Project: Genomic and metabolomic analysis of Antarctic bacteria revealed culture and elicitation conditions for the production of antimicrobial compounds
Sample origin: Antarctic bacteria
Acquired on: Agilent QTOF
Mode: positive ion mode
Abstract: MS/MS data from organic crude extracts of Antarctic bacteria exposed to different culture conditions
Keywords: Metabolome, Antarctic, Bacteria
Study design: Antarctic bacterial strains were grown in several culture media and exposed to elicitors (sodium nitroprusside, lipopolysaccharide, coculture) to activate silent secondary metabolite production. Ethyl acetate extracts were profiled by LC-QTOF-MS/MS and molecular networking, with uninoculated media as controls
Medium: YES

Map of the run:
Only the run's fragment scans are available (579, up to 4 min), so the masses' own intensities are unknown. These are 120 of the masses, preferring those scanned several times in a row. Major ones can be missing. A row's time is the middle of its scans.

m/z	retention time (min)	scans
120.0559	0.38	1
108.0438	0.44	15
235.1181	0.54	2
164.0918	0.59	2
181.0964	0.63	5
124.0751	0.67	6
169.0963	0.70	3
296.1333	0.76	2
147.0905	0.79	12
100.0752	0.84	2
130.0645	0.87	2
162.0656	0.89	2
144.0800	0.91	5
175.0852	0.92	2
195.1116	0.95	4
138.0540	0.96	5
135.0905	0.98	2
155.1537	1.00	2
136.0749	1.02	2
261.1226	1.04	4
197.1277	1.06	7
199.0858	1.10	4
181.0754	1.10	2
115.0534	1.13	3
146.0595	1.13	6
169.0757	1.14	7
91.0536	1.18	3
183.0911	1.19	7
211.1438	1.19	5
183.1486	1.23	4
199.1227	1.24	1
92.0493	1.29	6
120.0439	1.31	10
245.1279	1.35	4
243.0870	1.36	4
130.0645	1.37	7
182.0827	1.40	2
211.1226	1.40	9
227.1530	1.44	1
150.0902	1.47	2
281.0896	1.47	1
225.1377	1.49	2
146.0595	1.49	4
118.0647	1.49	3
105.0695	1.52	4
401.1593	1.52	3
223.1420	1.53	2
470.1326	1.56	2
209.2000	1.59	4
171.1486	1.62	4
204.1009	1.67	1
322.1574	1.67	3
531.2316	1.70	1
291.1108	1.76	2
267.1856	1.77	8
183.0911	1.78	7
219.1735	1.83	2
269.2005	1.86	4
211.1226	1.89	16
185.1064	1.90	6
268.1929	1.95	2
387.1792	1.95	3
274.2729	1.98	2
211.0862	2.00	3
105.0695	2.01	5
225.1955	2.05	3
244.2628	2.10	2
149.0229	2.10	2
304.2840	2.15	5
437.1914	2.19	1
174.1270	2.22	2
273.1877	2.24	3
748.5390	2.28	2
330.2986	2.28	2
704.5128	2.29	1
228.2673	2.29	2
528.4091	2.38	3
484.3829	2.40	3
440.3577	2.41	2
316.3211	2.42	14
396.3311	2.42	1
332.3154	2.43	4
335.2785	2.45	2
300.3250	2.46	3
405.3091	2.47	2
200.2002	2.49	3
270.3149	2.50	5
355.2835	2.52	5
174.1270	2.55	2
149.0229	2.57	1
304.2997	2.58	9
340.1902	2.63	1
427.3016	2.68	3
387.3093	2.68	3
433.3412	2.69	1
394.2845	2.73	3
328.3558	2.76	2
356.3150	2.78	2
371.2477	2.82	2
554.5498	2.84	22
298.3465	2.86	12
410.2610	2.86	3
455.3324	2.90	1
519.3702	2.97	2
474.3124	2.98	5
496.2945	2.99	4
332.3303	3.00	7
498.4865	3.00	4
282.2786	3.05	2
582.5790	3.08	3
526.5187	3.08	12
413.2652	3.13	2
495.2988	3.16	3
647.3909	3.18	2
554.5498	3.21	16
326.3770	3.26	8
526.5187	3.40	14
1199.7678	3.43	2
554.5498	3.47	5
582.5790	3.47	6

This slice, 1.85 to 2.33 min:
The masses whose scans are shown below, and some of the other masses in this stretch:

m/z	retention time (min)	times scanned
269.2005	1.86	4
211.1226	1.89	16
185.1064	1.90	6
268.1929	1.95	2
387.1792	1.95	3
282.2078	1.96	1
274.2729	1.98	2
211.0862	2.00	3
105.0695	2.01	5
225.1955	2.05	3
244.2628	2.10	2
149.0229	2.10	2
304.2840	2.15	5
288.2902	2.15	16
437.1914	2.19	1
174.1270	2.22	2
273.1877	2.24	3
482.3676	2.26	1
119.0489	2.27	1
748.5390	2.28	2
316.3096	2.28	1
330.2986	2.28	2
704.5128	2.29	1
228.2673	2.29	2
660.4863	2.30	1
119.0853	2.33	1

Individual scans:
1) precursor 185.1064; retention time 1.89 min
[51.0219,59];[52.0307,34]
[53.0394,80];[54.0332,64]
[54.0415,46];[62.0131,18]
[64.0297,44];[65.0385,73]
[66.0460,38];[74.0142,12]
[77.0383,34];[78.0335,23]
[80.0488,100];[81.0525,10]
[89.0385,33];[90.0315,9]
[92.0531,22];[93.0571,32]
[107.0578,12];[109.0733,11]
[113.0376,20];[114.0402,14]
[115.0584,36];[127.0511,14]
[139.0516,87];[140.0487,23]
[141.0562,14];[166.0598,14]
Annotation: Ion C12H13N2+, likely [M+H]+ of C12H12N2; structure open.
Peak formulas, by exact mass:
- 51.0219 C4H3+ (C8H10N2 lost)
- 53.0394 C4H5+ (C8H8N2 lost)
- 54.0332 C3H4N+ (C9H9N lost)
- 65.0385 C5H5+ (C7H8N2 lost)
- 77.0383 C6H5+ (C6H8N2 lost)
- 78.0335 C5H4N+ (C7H9N lost)
- 80.0488 C5H6N+ (C7H7N lost)
- 89.0385 C7H5+ (C5H8N2 lost)
- 113.0376 C9H5+ (C3H8N2 lost)
- 140.0487 C10H6N+ (C2H7N lost)

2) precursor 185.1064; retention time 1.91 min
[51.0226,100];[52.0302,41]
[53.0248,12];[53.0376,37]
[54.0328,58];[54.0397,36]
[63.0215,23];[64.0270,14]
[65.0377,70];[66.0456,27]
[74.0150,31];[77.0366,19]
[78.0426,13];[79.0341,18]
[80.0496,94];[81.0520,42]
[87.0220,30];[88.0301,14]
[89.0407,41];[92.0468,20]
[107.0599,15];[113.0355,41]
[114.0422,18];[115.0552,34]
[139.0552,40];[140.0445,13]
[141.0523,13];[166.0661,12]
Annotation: Ion C12H13N2+, likely [M+H]+ of C12H12N2; structure open.
Peak formulas, by exact mass:
- 51.0226 C4H3+ (C8H10N2 lost)
- 53.0376 C4H5+ (C8H8N2 lost)
- 54.0328 C3H4N+ (C9H9N lost)
- 63.0215 C5H3+ (C7H10N2 lost)
- 65.0377 C5H5+ (C7H8N2 lost)
- 80.0496 C5H6N+ (C7H7N lost)
- 107.0599 C6H7N2+ (C6H6 lost)
- 115.0552 C9H7+ (C3H6N2 lost)
- 139.0552 C11H7+ (CH6N2 lost)

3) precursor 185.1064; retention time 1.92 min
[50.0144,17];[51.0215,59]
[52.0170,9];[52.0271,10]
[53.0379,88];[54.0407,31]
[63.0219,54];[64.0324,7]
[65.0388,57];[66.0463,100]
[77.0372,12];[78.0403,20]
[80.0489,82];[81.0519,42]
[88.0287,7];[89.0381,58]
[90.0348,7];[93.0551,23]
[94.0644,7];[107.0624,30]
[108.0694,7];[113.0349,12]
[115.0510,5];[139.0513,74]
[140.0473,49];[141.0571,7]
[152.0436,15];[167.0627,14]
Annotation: Ion C12H13N2+, likely [M+H]+ of C12H12N2; structure open.
Peak formulas, by exact mass:
- 51.0215 C4H3+ (C8H10N2 lost)
- 52.0170 C3H2N+ (C9H11N lost)
- 53.0379 C4H5+ (C8H8N2 lost)
- 63.0219 C5H3+ (C7H10N2 lost)
- 65.0388 C5H5+ (C7H8N2 lost)
- 77.0372 C6H5+ (C6H8N2 lost)
- 80.0489 C5H6N+ (C7H7N lost)
- 89.0381 C7H5+ (C5H8N2 lost)
- 90.0348 C6H4N+ (C6H9N lost)
- 94.0644 C6H8N+ (C6H5N lost)

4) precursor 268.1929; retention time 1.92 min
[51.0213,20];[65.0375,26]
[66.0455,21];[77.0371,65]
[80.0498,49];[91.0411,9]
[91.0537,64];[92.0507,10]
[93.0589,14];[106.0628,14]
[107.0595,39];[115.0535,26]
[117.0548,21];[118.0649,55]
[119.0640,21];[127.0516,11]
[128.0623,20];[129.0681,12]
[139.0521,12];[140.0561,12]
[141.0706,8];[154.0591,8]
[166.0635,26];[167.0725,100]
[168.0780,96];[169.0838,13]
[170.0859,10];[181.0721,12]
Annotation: Low-mass fragments fit 80.0498 C5H6N+.

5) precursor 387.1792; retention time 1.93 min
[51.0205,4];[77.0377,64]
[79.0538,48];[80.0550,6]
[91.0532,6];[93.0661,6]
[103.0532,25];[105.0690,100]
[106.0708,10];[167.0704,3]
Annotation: Formula only (level 4): C22H26O6, [M+H]+.
Peak formulas, by exact mass:
- 77.0377 C6H5+
- 79.0538 C6H7+
- 91.0532 C7H7+
- 103.0532 C8H7+
- 105.0690 C8H9+

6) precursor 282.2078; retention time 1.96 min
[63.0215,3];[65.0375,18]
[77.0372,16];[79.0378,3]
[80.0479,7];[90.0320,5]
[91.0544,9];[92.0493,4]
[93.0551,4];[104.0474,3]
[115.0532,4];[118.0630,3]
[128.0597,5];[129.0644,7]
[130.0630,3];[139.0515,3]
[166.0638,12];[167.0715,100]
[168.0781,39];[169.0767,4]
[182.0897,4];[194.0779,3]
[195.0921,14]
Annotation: Reads as siloxane background ion. A better scan would help confirm this.

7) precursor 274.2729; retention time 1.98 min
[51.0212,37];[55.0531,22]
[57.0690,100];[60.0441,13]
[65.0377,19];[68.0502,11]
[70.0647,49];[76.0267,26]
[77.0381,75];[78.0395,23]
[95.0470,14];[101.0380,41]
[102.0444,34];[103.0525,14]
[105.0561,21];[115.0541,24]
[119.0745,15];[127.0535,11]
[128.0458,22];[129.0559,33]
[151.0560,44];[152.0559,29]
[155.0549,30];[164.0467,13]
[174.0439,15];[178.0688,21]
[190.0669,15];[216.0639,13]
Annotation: Tentative composition C16H36NO2+.

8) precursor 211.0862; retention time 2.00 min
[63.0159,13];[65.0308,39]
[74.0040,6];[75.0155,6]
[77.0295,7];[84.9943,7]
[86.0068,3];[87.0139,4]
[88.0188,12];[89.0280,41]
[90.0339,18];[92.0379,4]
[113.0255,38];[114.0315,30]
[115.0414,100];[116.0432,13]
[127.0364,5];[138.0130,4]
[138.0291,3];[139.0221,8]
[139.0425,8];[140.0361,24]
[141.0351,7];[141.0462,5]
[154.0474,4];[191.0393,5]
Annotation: Ion C13H11N2O+, likely [M+H]+ of C13H10N2O; structure open. A better scan would help confirm this.

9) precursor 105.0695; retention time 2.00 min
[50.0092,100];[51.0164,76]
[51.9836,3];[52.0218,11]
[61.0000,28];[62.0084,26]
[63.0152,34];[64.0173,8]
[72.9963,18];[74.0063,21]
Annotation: The ion is C8H9+. Much of the strong signal is not assigned to this ion.

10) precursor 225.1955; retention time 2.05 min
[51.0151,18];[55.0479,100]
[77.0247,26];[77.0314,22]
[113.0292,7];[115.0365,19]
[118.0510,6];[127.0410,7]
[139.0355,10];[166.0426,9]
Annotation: Tentative composition C13H25N2O+. A better scan would help confirm this. Much of the strong signal is not assigned to this ion.

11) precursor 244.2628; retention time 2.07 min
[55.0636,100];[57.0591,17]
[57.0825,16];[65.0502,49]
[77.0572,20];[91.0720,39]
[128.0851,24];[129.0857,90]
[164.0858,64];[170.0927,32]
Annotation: The ion is C15H34NO+. A better scan would help confirm this. Much of the strong signal is not assigned to this ion.

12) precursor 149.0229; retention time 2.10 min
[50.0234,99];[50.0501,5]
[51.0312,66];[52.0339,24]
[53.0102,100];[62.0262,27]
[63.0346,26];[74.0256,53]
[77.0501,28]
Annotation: Tentative composition C8H5O3+. Much of the strong signal is not assigned to this ion.

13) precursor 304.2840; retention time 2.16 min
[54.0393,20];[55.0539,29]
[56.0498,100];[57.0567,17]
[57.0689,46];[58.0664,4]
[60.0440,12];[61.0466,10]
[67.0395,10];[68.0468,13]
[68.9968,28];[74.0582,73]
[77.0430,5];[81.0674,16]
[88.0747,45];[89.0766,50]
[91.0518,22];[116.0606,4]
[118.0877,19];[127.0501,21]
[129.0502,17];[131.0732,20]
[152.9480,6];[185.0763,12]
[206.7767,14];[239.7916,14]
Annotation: Tentative composition C17H38NO3+. A better scan would help confirm this.
Peak formulas, by exact mass:
- 55.0539 C4H7+
- 56.0498 C3H6N+
- 57.0689 C4H9+
- 60.0440 C2H6NO+
- 74.0582 C3H8NO+
- 88.0747 C4H10NO+

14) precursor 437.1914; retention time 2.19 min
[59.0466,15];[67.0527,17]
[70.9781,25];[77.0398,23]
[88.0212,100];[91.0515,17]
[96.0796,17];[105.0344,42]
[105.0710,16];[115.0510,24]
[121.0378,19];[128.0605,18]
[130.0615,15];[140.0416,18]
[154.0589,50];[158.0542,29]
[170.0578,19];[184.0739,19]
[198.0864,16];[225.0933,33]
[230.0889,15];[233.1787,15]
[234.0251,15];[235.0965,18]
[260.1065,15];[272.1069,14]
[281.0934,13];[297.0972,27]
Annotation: Tentative composition C24H30NaO6+. A better scan would help confirm this.
Candidates for C24H30O6 [M+Na]+, with the chance of each:
- 24% Eplerenone, COC(=O)C1CC2=CC(=O)CCC2(C)C23OC2CC2(C)C(CCC24CCC(=O)O4)C13
- 76% something else
Peak formulas, by exact mass:
- 77.0398 C6H5+
- 105.0344 C7H5O+
- 105.0710 C8H9+
- 235.0965 C13H15O4+
- 281.0934 C21H13O+

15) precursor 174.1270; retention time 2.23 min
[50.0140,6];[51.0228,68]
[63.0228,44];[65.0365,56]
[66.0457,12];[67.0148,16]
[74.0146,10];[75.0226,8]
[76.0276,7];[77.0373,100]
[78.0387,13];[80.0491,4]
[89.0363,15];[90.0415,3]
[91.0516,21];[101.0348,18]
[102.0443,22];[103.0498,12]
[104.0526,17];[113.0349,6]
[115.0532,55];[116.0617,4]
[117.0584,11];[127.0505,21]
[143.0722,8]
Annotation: The ion is C12H16N+.
Peak formulas, by exact mass:
- 51.0228 C4H3+ (C8H13N lost)
- 63.0228 C5H3+ (C7H13N lost)
- 77.0373 C6H5+ (C6H11N lost)
- 80.0491 C5H6N+ (C7H10 lost)
- 115.0532 C9H7+ (C3H9N lost)

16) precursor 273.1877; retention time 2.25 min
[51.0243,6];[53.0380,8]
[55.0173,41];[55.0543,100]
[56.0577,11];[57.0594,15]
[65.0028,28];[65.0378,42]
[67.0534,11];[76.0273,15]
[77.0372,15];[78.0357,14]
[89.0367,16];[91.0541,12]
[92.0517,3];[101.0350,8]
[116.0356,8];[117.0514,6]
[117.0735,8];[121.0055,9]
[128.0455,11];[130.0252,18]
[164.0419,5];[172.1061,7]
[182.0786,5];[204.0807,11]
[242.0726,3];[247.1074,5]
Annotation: Low-mass fragments fit 55.0543 C4H7+, 55.0173 C3H3O+, 51.0243 C4H3+. Formula candidates: C15H29O2S+, score 0.23.

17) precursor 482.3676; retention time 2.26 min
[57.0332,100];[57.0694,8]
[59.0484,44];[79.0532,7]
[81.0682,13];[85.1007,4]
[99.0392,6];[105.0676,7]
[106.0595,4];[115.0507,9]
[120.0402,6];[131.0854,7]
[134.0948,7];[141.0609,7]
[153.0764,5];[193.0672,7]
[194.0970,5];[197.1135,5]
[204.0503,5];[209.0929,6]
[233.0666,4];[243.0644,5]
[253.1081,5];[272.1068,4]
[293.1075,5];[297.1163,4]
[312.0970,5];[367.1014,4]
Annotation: Low-mass fragments fit 131.0854 C10H11+, 59.0484 C3H7O+, 57.0694 C4H9+, 57.0332 C3H5O+.

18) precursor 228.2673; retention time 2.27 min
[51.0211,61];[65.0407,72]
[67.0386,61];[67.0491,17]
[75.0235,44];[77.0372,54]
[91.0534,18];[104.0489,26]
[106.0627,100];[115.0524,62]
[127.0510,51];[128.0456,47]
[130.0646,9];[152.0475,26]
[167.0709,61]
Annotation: Tentative composition C15H34N+. A better scan would help confirm this. Much of the strong signal is not assigned to this ion.

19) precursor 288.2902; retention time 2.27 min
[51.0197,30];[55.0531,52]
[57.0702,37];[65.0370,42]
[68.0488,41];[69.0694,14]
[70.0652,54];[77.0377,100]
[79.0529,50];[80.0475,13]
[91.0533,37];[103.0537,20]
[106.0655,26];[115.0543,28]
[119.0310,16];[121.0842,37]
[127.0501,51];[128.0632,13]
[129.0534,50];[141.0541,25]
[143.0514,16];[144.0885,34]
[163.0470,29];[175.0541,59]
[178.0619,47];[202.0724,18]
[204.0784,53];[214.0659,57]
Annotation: The ion is C17H38NO2+. A better scan would help confirm this. Much of the strong signal is not assigned to this ion.

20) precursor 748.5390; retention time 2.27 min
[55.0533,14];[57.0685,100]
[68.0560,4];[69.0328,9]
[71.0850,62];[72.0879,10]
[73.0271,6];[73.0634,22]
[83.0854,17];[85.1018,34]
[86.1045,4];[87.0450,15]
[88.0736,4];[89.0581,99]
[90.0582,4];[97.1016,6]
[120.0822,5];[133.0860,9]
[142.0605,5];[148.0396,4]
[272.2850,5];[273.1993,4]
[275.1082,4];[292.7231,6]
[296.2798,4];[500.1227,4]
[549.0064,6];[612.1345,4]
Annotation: Tentatively CCCCCCCCCCOCCOCCOCCOCCOCCOCCOCCOCCOCCOCCOCCOCCOCCO or a related isomer (C36H74O14, [M+NH4]+). Class: Organooxygen compounds.
Candidates for C36H74O14 [M+NH4]+, with the chance of each:
- 37% CCCCCCCCCCOCCOCCOCCOCCOCCOCCOCCOCCOCCOCCOCCOCCOCCO
- 63% something else
Peak formulas, by exact mass:
- 55.0533 C4H7+
- 57.0685 C4H9+
- 69.0328 C4H5O+
- 71.0850 C5H11+
- 73.0271 C3H5O2+
- 73.0634 C4H9O+
- 83.0854 C6H11+
- 85.1018 C6H13+
- 87.0450 C4H7O2+
- 89.0581 C4H9O2+
- 97.1016 C7H13+
- 133.0860 C6H13O3+

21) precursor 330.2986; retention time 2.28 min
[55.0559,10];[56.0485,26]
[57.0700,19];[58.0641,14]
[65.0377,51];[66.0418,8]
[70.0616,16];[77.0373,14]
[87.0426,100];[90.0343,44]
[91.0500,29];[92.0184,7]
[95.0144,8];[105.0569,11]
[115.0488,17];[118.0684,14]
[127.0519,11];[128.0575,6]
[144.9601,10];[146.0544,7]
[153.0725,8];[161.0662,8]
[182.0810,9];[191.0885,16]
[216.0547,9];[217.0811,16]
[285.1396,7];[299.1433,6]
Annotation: Tentative composition C19H40NO3+.
Peak formulas, by exact mass:
- 56.0485 C3H6N+
- 57.0700 C4H9+
- 58.0641 C3H8N+
- 65.0377 C5H5+
- 77.0373 C6H5+
- 87.0426 C4H7O2+

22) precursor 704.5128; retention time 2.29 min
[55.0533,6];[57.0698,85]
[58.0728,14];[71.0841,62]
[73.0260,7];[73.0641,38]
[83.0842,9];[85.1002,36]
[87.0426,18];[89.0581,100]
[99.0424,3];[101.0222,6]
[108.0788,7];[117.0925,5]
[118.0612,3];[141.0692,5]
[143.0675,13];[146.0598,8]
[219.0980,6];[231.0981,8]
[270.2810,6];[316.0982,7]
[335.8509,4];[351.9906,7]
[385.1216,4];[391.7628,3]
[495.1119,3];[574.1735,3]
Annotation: Ion C34H74NO13+, likely [M+NH4]+ of C34H70O13; structure open. Class: Organooxygen compounds.
Candidates for C34H70O13 [M+NH4]+, with the chance of each:
- 45% CCCCCCCCCCOCCOCCOCCOCCOCCOCCOCCOCCOCCOCCOCCOCCO
- 55% something else
Peak formulas, by exact mass:
- 55.0533 C4H7+
- 57.0698 C4H9+
- 71.0841 C5H11+
- 73.0641 C4H9O+
- 83.0842 C6H11+
- 85.1002 C6H13+
- 87.0426 C4H7O2+
- 89.0581 C4H9O2+
- 101.0222 C4H5O3+
- 141.0692 C11H9+
- 270.2810 C17H36NO+

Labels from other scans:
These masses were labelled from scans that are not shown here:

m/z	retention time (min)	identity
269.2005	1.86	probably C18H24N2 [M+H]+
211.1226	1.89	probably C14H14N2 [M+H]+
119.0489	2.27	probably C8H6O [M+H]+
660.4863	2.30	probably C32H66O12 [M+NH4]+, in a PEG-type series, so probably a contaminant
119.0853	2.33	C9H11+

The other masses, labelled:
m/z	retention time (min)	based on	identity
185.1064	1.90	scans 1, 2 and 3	probably C12H12N2 [M+H]+
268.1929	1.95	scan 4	unassigned
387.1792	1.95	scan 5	probably C22H26O6 [M+H]+
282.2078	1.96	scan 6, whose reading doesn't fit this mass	unassigned
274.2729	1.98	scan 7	tentatively C16H36NO2+
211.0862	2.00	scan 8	probably C13H10N2O [M+H]+
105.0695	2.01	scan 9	probably C8H9+ (the spectrum may be mixed)
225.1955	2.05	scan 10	tentatively C13H25N2O+ (the spectrum may be mixed)
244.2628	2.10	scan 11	probably C15H34NO+ (the spectrum may be mixed)
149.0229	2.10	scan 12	tentatively C8H5O3+ (the spectrum may be mixed)
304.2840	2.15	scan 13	tentatively C17H38NO3+
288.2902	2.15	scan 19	probably C17H38NO2+ (the spectrum may be mixed)
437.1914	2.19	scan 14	tentatively C24H30NaO6+
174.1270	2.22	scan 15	C12H16N+
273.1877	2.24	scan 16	unassigned
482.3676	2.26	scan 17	unassigned
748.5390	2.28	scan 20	tentatively CCCCCCCCCCOCCOCCOCCOCCOCCOCCOCCOCCOCCOCCOCCOCCOCCO or an isomer, C36H74O14 [M+NH4]+, usually a lab contaminant
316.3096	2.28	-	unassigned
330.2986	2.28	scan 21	tentatively C19H40NO3+
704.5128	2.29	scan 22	probably C34H70O13 [M+NH4]+, in a PEG-type series, so probably a contaminant
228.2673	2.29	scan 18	tentatively C15H34N+ (the spectrum may be mixed)